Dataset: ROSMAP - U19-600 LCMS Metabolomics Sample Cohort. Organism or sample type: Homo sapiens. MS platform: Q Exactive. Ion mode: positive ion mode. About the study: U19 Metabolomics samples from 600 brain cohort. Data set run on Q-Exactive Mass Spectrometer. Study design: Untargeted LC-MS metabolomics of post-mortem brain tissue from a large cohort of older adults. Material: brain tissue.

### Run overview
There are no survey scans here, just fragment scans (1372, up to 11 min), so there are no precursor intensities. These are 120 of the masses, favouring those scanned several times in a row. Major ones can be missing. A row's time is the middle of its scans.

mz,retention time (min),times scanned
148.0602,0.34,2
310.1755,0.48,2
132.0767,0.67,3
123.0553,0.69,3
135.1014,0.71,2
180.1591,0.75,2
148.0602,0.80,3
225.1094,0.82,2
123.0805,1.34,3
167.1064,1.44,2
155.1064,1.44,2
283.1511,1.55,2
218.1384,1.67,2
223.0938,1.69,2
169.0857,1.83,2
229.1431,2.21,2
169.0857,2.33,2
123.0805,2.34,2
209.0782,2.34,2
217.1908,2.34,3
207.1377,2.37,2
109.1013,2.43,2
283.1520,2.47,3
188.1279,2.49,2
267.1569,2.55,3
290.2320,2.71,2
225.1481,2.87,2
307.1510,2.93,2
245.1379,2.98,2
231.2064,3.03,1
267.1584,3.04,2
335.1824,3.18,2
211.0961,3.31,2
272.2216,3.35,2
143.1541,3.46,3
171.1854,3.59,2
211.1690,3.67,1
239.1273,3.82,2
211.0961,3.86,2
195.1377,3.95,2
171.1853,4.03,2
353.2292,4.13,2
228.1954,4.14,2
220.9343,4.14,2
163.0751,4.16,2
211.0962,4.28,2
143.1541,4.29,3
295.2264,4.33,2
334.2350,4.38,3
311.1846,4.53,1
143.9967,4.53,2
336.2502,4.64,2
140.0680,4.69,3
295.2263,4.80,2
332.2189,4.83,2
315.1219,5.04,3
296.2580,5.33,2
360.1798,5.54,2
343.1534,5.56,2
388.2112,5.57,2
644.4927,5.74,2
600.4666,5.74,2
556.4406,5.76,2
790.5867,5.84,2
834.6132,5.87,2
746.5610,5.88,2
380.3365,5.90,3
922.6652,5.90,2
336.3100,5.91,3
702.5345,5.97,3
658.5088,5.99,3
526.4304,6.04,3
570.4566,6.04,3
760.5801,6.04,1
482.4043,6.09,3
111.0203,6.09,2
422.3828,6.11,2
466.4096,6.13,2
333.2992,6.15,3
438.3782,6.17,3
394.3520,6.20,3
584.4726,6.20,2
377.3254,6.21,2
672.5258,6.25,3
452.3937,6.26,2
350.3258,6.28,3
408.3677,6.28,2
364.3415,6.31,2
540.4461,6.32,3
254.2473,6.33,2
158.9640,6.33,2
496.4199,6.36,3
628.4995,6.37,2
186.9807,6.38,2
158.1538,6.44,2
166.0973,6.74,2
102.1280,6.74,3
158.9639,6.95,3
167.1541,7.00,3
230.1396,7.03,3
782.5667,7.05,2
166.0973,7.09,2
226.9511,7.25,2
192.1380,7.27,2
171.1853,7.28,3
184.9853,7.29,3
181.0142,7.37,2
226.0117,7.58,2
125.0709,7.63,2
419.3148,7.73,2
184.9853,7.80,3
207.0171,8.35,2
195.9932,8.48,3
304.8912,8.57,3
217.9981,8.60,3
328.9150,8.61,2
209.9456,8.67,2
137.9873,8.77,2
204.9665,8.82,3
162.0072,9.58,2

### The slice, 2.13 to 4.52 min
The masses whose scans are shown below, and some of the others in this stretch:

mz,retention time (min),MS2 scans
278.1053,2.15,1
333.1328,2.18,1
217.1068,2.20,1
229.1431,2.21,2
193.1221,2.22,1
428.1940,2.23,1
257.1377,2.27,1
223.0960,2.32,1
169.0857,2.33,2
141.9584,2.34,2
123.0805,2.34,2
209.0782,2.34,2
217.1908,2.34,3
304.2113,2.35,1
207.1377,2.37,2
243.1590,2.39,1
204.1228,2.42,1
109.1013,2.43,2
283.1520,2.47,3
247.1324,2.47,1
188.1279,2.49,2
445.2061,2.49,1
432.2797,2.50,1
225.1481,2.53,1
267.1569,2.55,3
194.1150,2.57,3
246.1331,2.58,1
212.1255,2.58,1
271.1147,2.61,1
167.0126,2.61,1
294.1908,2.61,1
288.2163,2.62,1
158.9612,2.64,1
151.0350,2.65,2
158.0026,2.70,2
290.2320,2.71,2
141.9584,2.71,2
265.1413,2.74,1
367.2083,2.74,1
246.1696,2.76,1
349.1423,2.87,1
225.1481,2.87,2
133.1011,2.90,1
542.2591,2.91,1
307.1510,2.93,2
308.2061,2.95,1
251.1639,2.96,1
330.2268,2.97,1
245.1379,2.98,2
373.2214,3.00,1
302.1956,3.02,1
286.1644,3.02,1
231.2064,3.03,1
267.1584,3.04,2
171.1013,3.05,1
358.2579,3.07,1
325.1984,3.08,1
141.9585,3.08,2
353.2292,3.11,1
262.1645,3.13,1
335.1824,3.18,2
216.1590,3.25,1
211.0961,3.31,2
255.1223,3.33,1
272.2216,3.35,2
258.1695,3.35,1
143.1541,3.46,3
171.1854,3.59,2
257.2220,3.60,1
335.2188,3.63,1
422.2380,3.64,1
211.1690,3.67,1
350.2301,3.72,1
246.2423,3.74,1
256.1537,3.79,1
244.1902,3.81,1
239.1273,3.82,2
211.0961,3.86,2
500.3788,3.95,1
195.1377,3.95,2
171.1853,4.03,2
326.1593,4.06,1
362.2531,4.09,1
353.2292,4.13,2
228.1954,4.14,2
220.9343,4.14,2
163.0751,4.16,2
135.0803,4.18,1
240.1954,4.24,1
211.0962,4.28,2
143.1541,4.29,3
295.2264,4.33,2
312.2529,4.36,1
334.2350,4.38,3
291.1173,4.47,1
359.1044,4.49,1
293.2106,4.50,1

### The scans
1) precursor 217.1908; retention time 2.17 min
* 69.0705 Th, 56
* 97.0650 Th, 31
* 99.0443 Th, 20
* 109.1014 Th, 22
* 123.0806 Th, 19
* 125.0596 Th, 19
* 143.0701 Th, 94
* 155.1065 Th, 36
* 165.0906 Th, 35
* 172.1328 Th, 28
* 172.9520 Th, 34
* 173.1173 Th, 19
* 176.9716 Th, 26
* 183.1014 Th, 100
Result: Ion formula probably C11H25N2O2+. This ion alone may not settle the call. Much of the strong signal is not assigned to this ion.

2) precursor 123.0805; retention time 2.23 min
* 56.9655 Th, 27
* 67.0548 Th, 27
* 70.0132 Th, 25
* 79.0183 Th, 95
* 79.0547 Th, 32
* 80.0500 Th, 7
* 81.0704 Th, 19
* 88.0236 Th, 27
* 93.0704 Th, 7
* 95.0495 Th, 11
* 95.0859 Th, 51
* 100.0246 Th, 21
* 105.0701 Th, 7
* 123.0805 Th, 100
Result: C8H11O+; most likely C8H10O as [M+H]+. No structure assigned.
Fragment ions: m/z 123.0805 C8H11O+ (precursor) | m/z 105.0701 C8H9+ | m/z 95.0859 C7H11+ | m/z 95.0495 C6H7O+ | m/z 93.0704 C7H9+ | m/z 81.0704 C6H9+ | m/z 79.0547 C6H7+ | m/z 79.0183 C5H3O+ | m/z 67.0548 C5H7+

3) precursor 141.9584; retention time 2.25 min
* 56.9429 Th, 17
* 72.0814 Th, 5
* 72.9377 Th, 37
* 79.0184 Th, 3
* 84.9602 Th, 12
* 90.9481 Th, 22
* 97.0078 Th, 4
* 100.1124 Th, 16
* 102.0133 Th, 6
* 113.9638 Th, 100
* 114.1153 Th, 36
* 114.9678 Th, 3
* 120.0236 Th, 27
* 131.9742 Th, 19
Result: Likely inorganic or metal-containing ion.

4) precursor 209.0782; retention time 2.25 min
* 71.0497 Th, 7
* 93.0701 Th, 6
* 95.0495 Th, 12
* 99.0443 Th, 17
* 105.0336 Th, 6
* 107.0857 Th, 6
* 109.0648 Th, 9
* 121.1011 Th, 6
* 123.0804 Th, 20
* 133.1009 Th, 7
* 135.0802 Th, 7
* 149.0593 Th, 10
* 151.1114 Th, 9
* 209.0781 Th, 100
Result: C9H14NaO4+; most likely C9H14O4 as [M+Na]+. No structure assigned. A better scan would help confirm this.
Fragment ions: m/z 209.0781 C9H14NaO4+ (precursor) | m/z 149.0593 C9H9O2+ | m/z 135.0802 C9H11O+ | m/z 123.0804 C8H11O+ | m/z 109.0648 C7H9O+ | m/z 107.0857 C8H11+ | m/z 105.0336 C7H5O+ | m/z 99.0443 C5H7O2+ | m/z 95.0495 C6H7O+ | m/z 93.0701 C7H9+ | m/z 71.0497 C4H7O+

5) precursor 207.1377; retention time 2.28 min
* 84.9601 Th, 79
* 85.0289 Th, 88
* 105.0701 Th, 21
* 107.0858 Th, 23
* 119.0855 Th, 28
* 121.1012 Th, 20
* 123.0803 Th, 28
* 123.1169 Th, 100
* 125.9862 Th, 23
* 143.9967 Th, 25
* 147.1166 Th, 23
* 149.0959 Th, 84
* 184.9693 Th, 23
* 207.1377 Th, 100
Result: C13H19O2+; most likely C13H18O2 as [M+H]+. No structure assigned.
Fragment ions: m/z 207.1377 C13H19O2+ (precursor) | m/z 149.0959 C10H13O+ | m/z 147.1166 C11H15+ | m/z 123.1169 C9H15+ | m/z 123.0803 C8H11O+ | m/z 121.1012 C9H13+ | m/z 119.0855 C9H11+ | m/z 107.0858 C8H11+ | m/z 105.0701 C8H9+ | m/z 85.0289 C4H5O2+

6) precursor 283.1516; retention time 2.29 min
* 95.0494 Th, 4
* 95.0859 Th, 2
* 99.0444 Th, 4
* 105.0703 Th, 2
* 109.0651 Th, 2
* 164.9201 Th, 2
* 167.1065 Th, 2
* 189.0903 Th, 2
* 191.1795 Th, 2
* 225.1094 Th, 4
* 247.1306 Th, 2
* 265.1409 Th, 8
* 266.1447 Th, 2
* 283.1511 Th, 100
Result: C13H24NaO5+; most likely C13H24O5 as [M+Na]+. No structure assigned. A better scan would help confirm this.
Fragment ions: m/z 283.1511 C13H24NaO5+ (precursor) | m/z 265.1409 C13H22NaO4+ | m/z 225.1094 C10H18NaO4+ | m/z 167.1065 C10H15O2+ | m/z 109.0651 C7H9O+ | m/z 105.0703 C8H9+ | m/z 99.0444 C5H7O2+ | m/z 95.0859 C7H11+ | m/z 95.0494 C6H7O+

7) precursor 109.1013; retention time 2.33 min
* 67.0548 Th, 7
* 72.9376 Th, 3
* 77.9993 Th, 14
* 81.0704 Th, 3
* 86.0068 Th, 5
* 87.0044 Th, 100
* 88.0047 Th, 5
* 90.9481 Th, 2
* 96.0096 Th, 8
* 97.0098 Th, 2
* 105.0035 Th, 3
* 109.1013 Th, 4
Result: The ion is C8H13+. A better scan would help confirm this. Much of the strong signal is not assigned to this ion.

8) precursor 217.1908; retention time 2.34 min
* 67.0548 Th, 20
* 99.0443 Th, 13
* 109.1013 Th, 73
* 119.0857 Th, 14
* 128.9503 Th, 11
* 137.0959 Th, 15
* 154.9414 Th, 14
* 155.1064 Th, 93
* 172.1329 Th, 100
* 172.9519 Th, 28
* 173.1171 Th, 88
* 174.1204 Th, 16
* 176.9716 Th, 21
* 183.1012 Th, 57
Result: Ion formula probably C11H25N2O2+. This ion alone may not settle the call. Much of the strong signal is not assigned to this ion.

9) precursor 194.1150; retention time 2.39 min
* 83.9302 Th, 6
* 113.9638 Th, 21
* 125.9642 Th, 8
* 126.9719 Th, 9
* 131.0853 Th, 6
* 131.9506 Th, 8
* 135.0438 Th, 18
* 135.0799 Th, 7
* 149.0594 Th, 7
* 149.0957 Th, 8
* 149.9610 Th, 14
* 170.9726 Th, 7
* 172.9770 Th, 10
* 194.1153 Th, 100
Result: Likely inorganic or metal-containing ion. A better scan would help confirm this.

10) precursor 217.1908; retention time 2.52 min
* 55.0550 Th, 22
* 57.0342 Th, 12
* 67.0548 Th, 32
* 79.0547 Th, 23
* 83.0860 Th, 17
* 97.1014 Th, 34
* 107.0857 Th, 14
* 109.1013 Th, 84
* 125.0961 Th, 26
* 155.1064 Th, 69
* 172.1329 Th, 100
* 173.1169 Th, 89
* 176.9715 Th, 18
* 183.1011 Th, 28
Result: Ion formula probably C11H25N2O2+. This ion alone may not settle the call.
Fragment ions: m/z 172.1329 C9H18NO2+ | m/z 125.0961 C8H13O+ | m/z 109.1013 C8H13+ | m/z 107.0857 C8H11+ | m/z 97.1014 C7H13+ | m/z 83.0860 C6H11+ | m/z 79.0547 C6H7+ | m/z 67.0548 C5H7+ | m/z 57.0342 C3H5O+ | m/z 55.0550 C4H7+

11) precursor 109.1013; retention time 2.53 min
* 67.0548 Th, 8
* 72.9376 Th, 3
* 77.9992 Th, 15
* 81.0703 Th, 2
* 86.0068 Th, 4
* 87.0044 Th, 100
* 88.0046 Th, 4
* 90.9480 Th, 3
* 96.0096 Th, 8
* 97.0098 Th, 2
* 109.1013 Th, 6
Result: The ion is C8H13+. A better scan would help confirm this. Much of the strong signal is not assigned to this ion.

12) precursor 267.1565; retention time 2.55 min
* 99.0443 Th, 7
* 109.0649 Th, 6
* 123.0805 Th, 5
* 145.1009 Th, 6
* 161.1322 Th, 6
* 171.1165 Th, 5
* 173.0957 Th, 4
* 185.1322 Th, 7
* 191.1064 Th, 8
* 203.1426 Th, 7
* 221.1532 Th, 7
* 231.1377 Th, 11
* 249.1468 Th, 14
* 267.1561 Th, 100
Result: C13H24NaO4+; most likely C13H24O4 as [M+Na]+. No structure assigned. A better scan would help confirm this.
Fragment ions: m/z 267.1561 C13H24NaO4+ (precursor) | m/z 249.1468 C13H22NaO3+ | m/z 171.1165 C13H15+ | m/z 161.1322 C12H17+ | m/z 145.1009 C11H13+ | m/z 123.0805 C8H11O+ | m/z 109.0649 C7H9O+ | m/z 99.0443 C5H7O2+

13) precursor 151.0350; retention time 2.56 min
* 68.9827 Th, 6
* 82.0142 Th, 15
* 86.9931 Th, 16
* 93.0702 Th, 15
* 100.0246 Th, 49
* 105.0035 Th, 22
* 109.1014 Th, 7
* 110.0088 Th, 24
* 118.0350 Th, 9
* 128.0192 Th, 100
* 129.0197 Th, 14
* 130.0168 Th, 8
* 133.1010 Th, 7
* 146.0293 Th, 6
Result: Likely magnesium adduct ion: MgC5H7N2O2+.

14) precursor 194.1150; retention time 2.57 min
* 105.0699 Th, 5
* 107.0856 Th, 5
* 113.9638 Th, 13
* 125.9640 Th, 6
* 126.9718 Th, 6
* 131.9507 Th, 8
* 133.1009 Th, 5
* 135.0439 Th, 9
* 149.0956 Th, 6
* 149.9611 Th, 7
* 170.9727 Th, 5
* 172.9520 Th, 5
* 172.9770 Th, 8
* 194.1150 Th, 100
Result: Likely inorganic or metal-containing ion. A better scan would help confirm this.

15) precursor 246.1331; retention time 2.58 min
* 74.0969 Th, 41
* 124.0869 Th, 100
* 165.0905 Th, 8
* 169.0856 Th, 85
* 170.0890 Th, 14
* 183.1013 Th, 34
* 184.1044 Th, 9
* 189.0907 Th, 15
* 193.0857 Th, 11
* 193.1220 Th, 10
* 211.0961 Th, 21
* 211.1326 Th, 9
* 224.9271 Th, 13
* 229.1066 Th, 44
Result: The ion is C11H20NO5+.
Fragment ions: m/z 229.1066 C11H17O5+ | m/z 211.0961 C11H15O4+ | m/z 193.0857 C11H13O3+ | m/z 183.1013 C10H15O3+ | m/z 169.0856 C9H13O3+ | m/z 165.0905 C10H13O2+

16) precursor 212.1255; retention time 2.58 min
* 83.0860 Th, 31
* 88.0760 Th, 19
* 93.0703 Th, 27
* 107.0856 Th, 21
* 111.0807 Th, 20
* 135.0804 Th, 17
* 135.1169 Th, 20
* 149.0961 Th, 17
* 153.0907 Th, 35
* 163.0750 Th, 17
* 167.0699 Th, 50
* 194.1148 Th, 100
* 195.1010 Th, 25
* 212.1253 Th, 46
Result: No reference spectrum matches. No formula scored well. Precursor loses H2O to 194.1148. Fragments with one fitting formula: 88.0760 C4H10NO+, 83.0860 C6H11+.

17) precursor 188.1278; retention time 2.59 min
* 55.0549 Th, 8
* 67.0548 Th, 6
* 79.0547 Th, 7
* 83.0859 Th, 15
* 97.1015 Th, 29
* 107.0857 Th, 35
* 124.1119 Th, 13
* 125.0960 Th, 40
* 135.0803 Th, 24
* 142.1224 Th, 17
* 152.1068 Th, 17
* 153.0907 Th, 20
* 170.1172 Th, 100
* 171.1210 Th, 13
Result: Tentatively 9-amino-9-oxononanoic acid, NC(=O)CCCCCCCC(=O)O (C9H17NO3, [M+H]+). Likely class: Fatty Acyls.
Fragment ions: m/z 170.1172 C9H16NO2+ | m/z 153.0907 C9H13O2+ | m/z 152.1068 C9H14NO+ | m/z 142.1224 C8H16NO+ | m/z 135.0803 C9H11O+ | m/z 125.0960 C8H13O+ | m/z 124.1119 C8H14N+ | m/z 107.0857 C8H11+ | m/z 97.1015 C7H13+ | m/z 83.0859 C6H11+ | m/z 79.0547 C6H7+ | m/z 67.0548 C5H7+ | m/z 55.0549 C4H7+
Possible structures for C9H17NO3 [M+H]+ (probability): 9-amino-9-oxononanoic acid, NC(=O)CCCCCCCC(=O)O (0.51) | 8-amino-7-oxononanoic acid, CC(N)C(=O)CCCCCC(=O)O (0.07) | 8-amino-2-methyl-8-oxooctanoic acid, CC(CCCCCC(N)=O)C(=O)O (0.05) | something else (0.37)

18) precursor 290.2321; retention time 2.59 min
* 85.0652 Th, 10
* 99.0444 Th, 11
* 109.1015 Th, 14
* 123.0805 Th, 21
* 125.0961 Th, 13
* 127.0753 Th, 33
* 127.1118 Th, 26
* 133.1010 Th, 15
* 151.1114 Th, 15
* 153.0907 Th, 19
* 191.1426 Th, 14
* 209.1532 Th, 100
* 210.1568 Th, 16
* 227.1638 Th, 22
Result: Ion formula probably C15H32NO4+. A better scan would help confirm this.
Fragment ions: m/z 227.1638 C13H23O3+ | m/z 209.1532 C13H21O2+ | m/z 191.1426 C13H19O+ | m/z 153.0907 C9H13O2+ | m/z 151.1114 C10H15O+ | m/z 133.1010 C10H13+ | m/z 127.1118 C8H15O+ | m/z 127.0753 C7H11O2+ | m/z 125.0961 C8H13O+ | m/z 123.0805 C8H11O+ | m/z 109.1015 C8H13+ | m/z 99.0444 C5H7O2+ | m/z 85.0652 C5H9O+

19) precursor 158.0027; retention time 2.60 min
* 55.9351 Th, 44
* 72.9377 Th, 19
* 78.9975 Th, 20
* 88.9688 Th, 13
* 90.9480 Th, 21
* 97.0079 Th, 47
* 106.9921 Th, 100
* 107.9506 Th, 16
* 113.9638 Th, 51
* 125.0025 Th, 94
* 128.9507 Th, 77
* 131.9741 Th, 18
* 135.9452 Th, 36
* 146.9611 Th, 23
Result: Likely iron adduct ion: FeC5H10O2+. A better scan would help confirm this.

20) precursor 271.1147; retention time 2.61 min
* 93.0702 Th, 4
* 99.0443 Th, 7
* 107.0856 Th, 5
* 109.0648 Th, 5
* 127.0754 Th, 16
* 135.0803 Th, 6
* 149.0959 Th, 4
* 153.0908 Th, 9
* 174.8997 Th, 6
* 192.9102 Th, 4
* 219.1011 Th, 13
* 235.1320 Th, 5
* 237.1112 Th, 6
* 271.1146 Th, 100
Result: Tentatively the lipid MG 8:1;O2 (C11H20O6, [M+Na]+). This ion alone may not settle the call.
Fragment ions: m/z 271.1146 C11H20NaO6+ (precursor) | m/z 153.0908 C9H13O2+ | m/z 149.0959 C10H13O+ | m/z 135.0803 C9H11O+ | m/z 127.0754 C7H11O2+ | m/z 109.0648 C7H9O+ | m/z 107.0856 C8H11+ | m/z 99.0443 C5H7O2+ | m/z 93.0702 C7H9+

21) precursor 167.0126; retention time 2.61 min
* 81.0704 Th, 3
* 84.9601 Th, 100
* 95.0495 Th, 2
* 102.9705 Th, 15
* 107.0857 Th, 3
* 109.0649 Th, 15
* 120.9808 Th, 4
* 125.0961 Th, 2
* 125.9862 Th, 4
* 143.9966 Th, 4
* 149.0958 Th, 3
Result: Likely inorganic or metal-containing ion.

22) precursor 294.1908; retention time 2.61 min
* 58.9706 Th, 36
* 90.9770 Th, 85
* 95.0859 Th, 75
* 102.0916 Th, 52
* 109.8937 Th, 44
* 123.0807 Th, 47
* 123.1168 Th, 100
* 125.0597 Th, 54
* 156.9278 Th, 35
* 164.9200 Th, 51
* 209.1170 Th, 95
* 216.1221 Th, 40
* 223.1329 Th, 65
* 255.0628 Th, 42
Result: Ion formula probably C13H28NO6+. A better scan would help confirm this.
Fragment ions: m/z 223.1329 C13H19O3+ | m/z 209.1170 C12H17O3+ | m/z 125.0597 C7H9O2+ | m/z 123.1168 C9H15+ | m/z 123.0807 C8H11O+ | m/z 102.0916 C5H12NO+ | m/z 95.0859 C7H11+

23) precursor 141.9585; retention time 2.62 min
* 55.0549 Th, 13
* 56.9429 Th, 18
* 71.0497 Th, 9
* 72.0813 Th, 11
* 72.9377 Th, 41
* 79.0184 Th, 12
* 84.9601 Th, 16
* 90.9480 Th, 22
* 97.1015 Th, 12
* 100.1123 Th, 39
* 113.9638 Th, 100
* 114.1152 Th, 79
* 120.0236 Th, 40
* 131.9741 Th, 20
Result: Likely inorganic or metal-containing ion.

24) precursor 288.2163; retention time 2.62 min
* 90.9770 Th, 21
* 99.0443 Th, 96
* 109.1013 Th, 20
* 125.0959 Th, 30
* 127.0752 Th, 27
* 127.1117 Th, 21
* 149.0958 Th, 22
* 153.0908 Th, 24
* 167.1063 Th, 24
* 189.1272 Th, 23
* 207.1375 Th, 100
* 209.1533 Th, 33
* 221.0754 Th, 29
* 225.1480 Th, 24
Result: C15H30NO4+; most likely C15H26O4 as [M+NH4]+. No structure assigned.
Fragment ions: m/z 225.1480 C13H21O3+ | m/z 209.1533 C13H21O2+ | m/z 207.1375 C13H19O2+ | m/z 189.1272 C13H17O+ | m/z 153.0908 C9H13O2+ | m/z 149.0958 C10H13O+ | m/z 127.1117 C8H15O+ | m/z 127.0752 C7H11O2+ | m/z 125.0959 C8H13O+ | m/z 109.1013 C8H13+ | m/z 99.0443 C5H7O2+

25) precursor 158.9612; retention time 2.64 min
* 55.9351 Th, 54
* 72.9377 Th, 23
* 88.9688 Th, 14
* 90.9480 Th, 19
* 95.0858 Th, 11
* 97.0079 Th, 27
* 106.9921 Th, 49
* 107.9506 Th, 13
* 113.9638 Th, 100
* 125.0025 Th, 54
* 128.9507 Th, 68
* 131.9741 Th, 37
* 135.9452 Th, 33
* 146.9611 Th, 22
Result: Likely inorganic or metal-containing ion.

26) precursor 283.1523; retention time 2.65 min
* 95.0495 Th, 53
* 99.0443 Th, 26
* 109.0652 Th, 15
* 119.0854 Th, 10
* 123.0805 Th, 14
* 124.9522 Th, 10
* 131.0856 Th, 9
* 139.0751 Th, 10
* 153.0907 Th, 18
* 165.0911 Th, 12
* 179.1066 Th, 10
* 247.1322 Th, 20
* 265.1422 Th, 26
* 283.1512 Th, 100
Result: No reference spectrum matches. No formula scored well. Precursor loses H2O to 265.1422, 2 H2O to 247.1322. Fragments with one fitting formula: 165.0911 C10H13O2+, 131.0856 C10H11+, 123.0805 C8H11O+, 119.0854 C9H11+, 99.0443 C5H7O2+.

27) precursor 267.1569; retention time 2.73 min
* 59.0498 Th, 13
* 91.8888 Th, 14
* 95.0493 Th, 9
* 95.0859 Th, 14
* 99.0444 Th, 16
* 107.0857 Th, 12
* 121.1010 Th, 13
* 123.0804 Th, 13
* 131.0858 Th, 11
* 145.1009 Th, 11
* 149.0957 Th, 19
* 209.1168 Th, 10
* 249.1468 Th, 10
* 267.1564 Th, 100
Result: Ion formula probably C13H24NaO4+. A better scan would help confirm this.
Fragment ions: m/z 267.1564 C13H24NaO4+ (precursor) | m/z 249.1468 C13H22NaO3+ | m/z 149.0957 C10H13O+ | m/z 145.1009 C11H13+ | m/z 131.0858 C10H11+ | m/z 123.0804 C8H11O+ | m/z 121.1010 C9H13+ | m/z 107.0857 C8H11+ | m/z 99.0444 C5H7O2+ | m/z 95.0859 C7H11+ | m/z 95.0493 C6H7O+ | m/z 59.0498 C3H7O+

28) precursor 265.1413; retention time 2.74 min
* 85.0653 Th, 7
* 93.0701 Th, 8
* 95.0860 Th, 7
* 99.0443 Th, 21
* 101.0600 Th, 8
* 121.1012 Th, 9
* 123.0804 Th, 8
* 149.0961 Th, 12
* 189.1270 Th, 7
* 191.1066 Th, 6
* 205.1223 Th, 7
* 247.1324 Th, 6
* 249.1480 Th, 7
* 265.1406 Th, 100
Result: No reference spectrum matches. Ranked ion formulas (unconfirmed): C13H22NaO4+ 0.08. Precursor loses H2O to 247.1324. Fragments with one fitting formula: 123.0804 C8H11O+, 121.1012 C9H13+, 101.0600 C5H9O2+, 99.0443 C5H7O2+, 95.0860 C7H11+, 93.0701 C7H9+, 85.0653 C5H9O+.

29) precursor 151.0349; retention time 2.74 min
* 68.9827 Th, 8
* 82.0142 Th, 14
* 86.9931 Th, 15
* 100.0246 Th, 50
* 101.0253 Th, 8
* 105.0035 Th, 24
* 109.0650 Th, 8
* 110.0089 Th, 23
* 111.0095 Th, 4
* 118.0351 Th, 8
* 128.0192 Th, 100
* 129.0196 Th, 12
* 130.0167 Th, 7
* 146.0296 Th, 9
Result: Likely magnesium adduct ion: MgC5H7N2O2+.

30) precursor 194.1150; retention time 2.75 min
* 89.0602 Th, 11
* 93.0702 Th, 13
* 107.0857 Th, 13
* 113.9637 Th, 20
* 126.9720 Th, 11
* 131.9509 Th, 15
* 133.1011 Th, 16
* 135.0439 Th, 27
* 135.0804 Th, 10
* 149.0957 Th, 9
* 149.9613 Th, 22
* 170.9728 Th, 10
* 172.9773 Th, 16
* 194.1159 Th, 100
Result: Likely inorganic or metal-containing ion. A better scan would help confirm this.

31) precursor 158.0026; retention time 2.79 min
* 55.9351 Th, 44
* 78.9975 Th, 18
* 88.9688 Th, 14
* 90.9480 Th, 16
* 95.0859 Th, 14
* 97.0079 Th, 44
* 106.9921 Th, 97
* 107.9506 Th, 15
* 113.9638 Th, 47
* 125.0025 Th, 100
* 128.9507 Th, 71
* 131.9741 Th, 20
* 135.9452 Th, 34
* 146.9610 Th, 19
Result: Likely iron adduct ion: FeC5H10O2+. A better scan would help confirm this.

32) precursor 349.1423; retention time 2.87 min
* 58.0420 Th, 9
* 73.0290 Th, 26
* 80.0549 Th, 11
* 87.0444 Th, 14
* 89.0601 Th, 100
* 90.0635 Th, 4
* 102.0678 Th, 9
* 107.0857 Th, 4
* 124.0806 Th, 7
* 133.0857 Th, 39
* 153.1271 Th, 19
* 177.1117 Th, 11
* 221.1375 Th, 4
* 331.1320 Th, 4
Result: C14H25N2O6S+; most likely C14H24N2O6S as [M+H]+. No structure assigned. A better scan would help confirm this.
Fragment ions: m/z 331.1320 C14H23N2O5S+ | m/z 221.1375 C10H21O5+ | m/z 177.1117 C8H17O4+ | m/z 153.1271 C10H17O+ | m/z 133.0857 C6H13O3+ | m/z 89.0601 C4H9O2+ | m/z 87.0444 C4H7O2+ | m/z 73.0290 C3H5O2+

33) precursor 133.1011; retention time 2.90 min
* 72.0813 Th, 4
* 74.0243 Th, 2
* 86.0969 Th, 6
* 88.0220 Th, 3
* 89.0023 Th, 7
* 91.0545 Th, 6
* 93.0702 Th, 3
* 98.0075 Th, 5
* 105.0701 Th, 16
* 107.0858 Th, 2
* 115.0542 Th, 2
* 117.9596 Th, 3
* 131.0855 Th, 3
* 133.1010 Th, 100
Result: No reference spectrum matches. No formula scored well. Precursor loses C2H4 to 105.0701, C3H6 to 91.0545. Fragments with one fitting formula: 131.0855 C10H11+, 107.0858 C8H11+, 105.0701 C8H9+, 93.0702 C7H9+, 91.0545 C7H7+.

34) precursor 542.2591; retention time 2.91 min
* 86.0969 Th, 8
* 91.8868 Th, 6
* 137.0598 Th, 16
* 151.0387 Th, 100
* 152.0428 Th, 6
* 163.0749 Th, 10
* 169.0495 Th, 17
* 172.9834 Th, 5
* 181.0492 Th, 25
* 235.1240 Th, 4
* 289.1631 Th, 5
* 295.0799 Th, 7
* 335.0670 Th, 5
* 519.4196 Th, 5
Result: C26H40NO11+; most likely C26H36O11 as [M+NH4]+. No structure assigned.
Fragment ions: m/z 181.0492 C9H9O4+ | m/z 169.0495 C8H9O4+ | m/z 163.0749 C10H11O2+ | m/z 151.0387 C8H7O3+ | m/z 137.0598 C8H9O2+

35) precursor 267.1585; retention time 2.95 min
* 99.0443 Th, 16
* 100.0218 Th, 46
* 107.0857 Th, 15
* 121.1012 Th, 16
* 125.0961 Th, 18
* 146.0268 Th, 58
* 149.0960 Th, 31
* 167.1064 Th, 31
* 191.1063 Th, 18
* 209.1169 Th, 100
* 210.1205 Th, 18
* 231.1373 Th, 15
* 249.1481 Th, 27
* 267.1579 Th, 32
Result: C15H23O4+; most likely C15H22O4 as [M+H]+. No structure assigned.
Fragment ions: m/z 267.1579 C15H23O4+ (precursor) | m/z 249.1481 C15H21O3+ | m/z 231.1373 C15H19O2+ | m/z 209.1169 C12H17O3+ | m/z 191.1063 C12H15O2+ | m/z 167.1064 C10H15O2+ | m/z 149.0960 C10H13O+ | m/z 125.0961 C8H13O+ | m/z 121.1012 C9H13+ | m/z 107.0857 C8H11+ | m/z 99.0443 C5H7O2+

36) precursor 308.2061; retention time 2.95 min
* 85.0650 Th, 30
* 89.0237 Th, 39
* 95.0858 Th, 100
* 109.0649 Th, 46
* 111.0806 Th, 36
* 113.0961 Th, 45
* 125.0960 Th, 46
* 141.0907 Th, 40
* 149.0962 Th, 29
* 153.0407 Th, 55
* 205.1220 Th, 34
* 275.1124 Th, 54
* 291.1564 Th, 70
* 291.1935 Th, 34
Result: Ion formula probably C14H30NO6+.
Fragment ions: m/z 205.1220 C13H17O2+ | m/z 149.0962 C10H13O+ | m/z 141.0907 C8H13O2+ | m/z 125.0960 C8H13O+ | m/z 113.0961 C7H13O+ | m/z 111.0806 C7H11O+ | m/z 109.0649 C7H9O+ | m/z 95.0858 C7H11+ | m/z 89.0237 C3H5O3+ | m/z 85.0650 C5H9O+

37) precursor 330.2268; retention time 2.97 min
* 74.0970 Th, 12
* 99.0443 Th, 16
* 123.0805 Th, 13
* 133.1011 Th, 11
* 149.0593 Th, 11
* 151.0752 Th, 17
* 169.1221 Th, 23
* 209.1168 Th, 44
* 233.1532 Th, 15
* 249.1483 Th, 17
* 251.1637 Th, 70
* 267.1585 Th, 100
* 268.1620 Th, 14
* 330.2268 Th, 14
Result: C17H32NO5+; most likely C17H28O5 as [M+NH4]+. No structure assigned.
Fragment ions: m/z 330.2268 C17H32NO5+ (precursor) | m/z 267.1585 C15H23O4+ | m/z 251.1637 C15H23O3+ | m/z 249.1483 C15H21O3+ | m/z 233.1532 C15H21O2+ | m/z 169.1221 C10H17O2+ | m/z 151.0752 C9H11O2+ | m/z 149.0593 C9H9O2+ | m/z 133.1011 C10H13+ | m/z 123.0805 C8H11O+ | m/z 99.0443 C5H7O2+
Possible structures for C17H28O5 [M+NH4]+ (probability): Arteether, CCOC1OC2OC3(C)CCC4C(C)CCC(C1C)C24OO3 (0.23) | something else (0.77)

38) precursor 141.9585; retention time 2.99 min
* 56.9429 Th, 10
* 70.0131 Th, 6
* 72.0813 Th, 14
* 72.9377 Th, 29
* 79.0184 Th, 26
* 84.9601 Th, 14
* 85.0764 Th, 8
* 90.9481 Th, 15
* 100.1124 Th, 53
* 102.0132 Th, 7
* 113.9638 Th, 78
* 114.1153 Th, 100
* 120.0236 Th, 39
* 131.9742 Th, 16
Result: Likely iron adduct ion: FeC3H4NO2+.

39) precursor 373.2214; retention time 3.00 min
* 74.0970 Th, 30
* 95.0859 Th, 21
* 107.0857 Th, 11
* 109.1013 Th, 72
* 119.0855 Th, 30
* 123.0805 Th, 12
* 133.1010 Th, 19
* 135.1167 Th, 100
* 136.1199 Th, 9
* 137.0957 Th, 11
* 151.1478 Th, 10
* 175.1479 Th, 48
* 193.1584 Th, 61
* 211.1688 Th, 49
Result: C19H33O7+; most likely C19H32O7 as [M+H]+. No structure assigned. Likely class: Fatty Acyls.
Fragment ions: m/z 211.1688 C13H23O2+ | m/z 193.1584 C13H21O+ | m/z 175.1479 C13H19+ | m/z 151.1478 C11H19+ | m/z 137.0957 C9H13O+ | m/z 135.1167 C10H15+ | m/z 133.1010 C10H13+ | m/z 123.0805 C8H11O+ | m/z 119.0855 C9H11+ | m/z 109.1013 C8H13+ | m/z 107.0857 C8H11+ | m/z 95.0859 C7H11+
Possible structures for C19H32O7 [M+H]+ (probability): CC1=CC(=O)CC(C)(C)C1CCC(C)OC1OC(CO)C(O)C(O)C1O (0.12) | something else (0.88)

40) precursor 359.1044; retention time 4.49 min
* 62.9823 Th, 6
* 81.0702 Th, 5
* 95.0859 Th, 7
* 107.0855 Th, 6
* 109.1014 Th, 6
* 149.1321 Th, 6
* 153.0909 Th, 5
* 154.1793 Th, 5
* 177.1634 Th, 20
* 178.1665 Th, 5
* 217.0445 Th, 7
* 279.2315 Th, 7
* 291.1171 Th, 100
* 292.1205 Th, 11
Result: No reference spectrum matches. No formula scored well. Fragments with one fitting formula: 109.1014 C8H13+, 107.0855 C8H11+, 95.0859 C7H11+, 81.0702 C6H9+.

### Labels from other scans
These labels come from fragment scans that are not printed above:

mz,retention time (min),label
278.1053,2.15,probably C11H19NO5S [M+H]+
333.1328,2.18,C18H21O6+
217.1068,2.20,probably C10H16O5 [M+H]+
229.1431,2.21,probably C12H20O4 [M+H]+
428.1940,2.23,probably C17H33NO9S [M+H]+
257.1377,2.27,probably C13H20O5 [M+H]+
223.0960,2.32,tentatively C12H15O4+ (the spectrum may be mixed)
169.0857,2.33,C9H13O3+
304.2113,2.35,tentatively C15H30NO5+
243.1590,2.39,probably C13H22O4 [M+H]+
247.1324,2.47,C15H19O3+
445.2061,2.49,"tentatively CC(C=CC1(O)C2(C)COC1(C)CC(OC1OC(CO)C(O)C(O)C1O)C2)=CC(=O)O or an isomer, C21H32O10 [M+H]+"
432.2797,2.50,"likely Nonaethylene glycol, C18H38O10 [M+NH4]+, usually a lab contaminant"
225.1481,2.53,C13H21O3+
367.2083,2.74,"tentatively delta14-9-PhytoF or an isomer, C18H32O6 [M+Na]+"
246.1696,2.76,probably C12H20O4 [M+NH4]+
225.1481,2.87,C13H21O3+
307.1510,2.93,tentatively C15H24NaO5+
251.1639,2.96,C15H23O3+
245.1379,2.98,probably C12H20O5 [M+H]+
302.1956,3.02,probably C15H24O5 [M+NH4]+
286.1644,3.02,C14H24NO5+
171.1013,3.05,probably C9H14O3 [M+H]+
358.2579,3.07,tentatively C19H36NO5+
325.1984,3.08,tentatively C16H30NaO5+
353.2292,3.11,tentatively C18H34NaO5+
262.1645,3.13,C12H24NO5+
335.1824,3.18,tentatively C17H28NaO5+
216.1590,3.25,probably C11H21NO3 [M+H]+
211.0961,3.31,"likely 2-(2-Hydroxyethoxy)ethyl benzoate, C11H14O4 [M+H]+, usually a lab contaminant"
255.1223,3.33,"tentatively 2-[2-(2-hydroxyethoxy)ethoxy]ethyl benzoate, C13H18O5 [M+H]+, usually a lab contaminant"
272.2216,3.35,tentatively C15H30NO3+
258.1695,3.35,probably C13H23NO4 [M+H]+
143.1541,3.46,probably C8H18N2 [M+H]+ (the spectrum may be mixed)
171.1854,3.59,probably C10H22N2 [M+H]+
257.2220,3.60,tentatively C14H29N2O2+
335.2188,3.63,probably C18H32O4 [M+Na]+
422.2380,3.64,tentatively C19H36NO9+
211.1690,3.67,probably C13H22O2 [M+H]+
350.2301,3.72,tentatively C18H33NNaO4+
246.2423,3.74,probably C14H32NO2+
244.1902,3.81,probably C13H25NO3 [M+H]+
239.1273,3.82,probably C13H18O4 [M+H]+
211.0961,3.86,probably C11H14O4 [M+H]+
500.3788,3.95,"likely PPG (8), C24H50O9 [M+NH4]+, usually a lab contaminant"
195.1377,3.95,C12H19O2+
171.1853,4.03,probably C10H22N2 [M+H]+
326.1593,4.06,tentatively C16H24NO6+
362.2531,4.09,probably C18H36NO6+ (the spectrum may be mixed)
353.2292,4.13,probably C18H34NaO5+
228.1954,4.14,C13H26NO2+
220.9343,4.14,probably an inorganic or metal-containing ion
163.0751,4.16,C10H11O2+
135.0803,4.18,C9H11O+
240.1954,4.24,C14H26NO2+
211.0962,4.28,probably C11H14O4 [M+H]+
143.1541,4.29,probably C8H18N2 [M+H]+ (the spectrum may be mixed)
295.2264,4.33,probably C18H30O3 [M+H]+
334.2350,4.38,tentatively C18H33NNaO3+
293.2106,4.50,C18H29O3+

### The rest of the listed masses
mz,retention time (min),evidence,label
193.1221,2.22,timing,probably [M+H-2H2O]+ of the molecule that gives 229.1431 (C12H20O4)
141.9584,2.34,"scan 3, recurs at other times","probably an inorganic or metal-containing ion (perhaps background, or a peak's tail)"
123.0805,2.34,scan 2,probably C8H10O [M+H]+
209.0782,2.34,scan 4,probably C9H14O4 [M+Na]+
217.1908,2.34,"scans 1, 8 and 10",tentatively C11H25N2O2+ (the spectrum may be mixed)
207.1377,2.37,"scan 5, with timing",probably [M+H-2H2O]+ of the molecule that gives 243.1590 (C13H22O4)
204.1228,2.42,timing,probably [M+NH4]+ of the molecule that gives 209.0782 (C9H14O4)
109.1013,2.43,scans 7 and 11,probably C8H13+ (the spectrum may be mixed)
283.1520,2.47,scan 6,probably C13H24O5 [M+Na]+
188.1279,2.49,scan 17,"tentatively 9-amino-9-oxononanoic acid, C9H17NO3 [M+H]+"
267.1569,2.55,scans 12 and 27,probably C13H24O4 [M+Na]+
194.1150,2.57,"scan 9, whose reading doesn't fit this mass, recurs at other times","unassigned (perhaps background, or a peak's tail)"
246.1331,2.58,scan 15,C11H20NO5+
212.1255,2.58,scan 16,unassigned
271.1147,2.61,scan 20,"tentatively MG 8:1;O2, C11H20O6 [M+Na]+"
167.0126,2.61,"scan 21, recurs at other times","probably an inorganic or metal-containing ion (perhaps background, or a peak's tail)"
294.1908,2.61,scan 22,tentatively C13H28NO6+
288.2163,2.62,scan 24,probably C15H26O4 [M+NH4]+
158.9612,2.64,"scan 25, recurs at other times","probably an inorganic or metal-containing ion (perhaps background, or a peak's tail)"
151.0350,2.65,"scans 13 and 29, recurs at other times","probably a magnesium adduct ion (perhaps background, or a peak's tail)"
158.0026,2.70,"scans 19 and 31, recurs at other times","probably an iron adduct ion (perhaps background, or a peak's tail)"
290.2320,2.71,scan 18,tentatively C15H32NO4+
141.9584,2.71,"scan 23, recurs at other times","probably an inorganic or metal-containing ion (perhaps background, or a peak's tail)"
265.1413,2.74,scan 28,unassigned
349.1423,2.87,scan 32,probably C14H24N2O6S [M+H]+
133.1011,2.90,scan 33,unassigned
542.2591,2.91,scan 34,probably C26H36O11 [M+NH4]+
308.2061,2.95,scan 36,tentatively C14H30NO6+
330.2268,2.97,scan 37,probably C17H28O5 [M+NH4]+
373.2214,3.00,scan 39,probably C19H32O7 [M+H]+
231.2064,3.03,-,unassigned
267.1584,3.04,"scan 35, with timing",probably [M+H-H2O]+ of the molecule that gives 302.1956 (C15H24O5)
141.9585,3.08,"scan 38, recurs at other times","probably an iron adduct ion (perhaps background, or a peak's tail)"
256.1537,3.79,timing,probably [M+NH4]+ of the molecule that gives 239.1273 (C13H18O4)
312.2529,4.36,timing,probably [M+NH4]+ of the molecule that gives 295.2264 (C18H30O3)
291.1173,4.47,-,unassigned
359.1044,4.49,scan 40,unassigned

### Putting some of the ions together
- At 2.21 min, 2 masses probably come from one molecule, C12H20O4: 229.1431 [M+H]+ and 193.1221 [M+H-2H2O]+.
- At 2.34 min, 2 masses probably come from one molecule, C9H14O4: 209.0782 [M+Na]+ and 204.1228 [M+NH4]+.
- At 2.39 min, 2 masses probably come from one molecule, C13H22O4: 243.1590 [M+H]+ and 207.1377 [M+H-2H2O]+.
- At 3.02 min, 2 masses probably come from one molecule, C15H24O5: 302.1956 [M+NH4]+ and 267.1584 [M+H-H2O]+.
- At 3.82 min, 2 masses probably come from one molecule, C13H18O4: 239.1273 [M+H]+ and 256.1537 [M+NH4]+.
- At 4.33 min, 2 masses probably come from one molecule, C18H30O3: 295.2264 [M+H]+ and 312.2529 [M+NH4]+.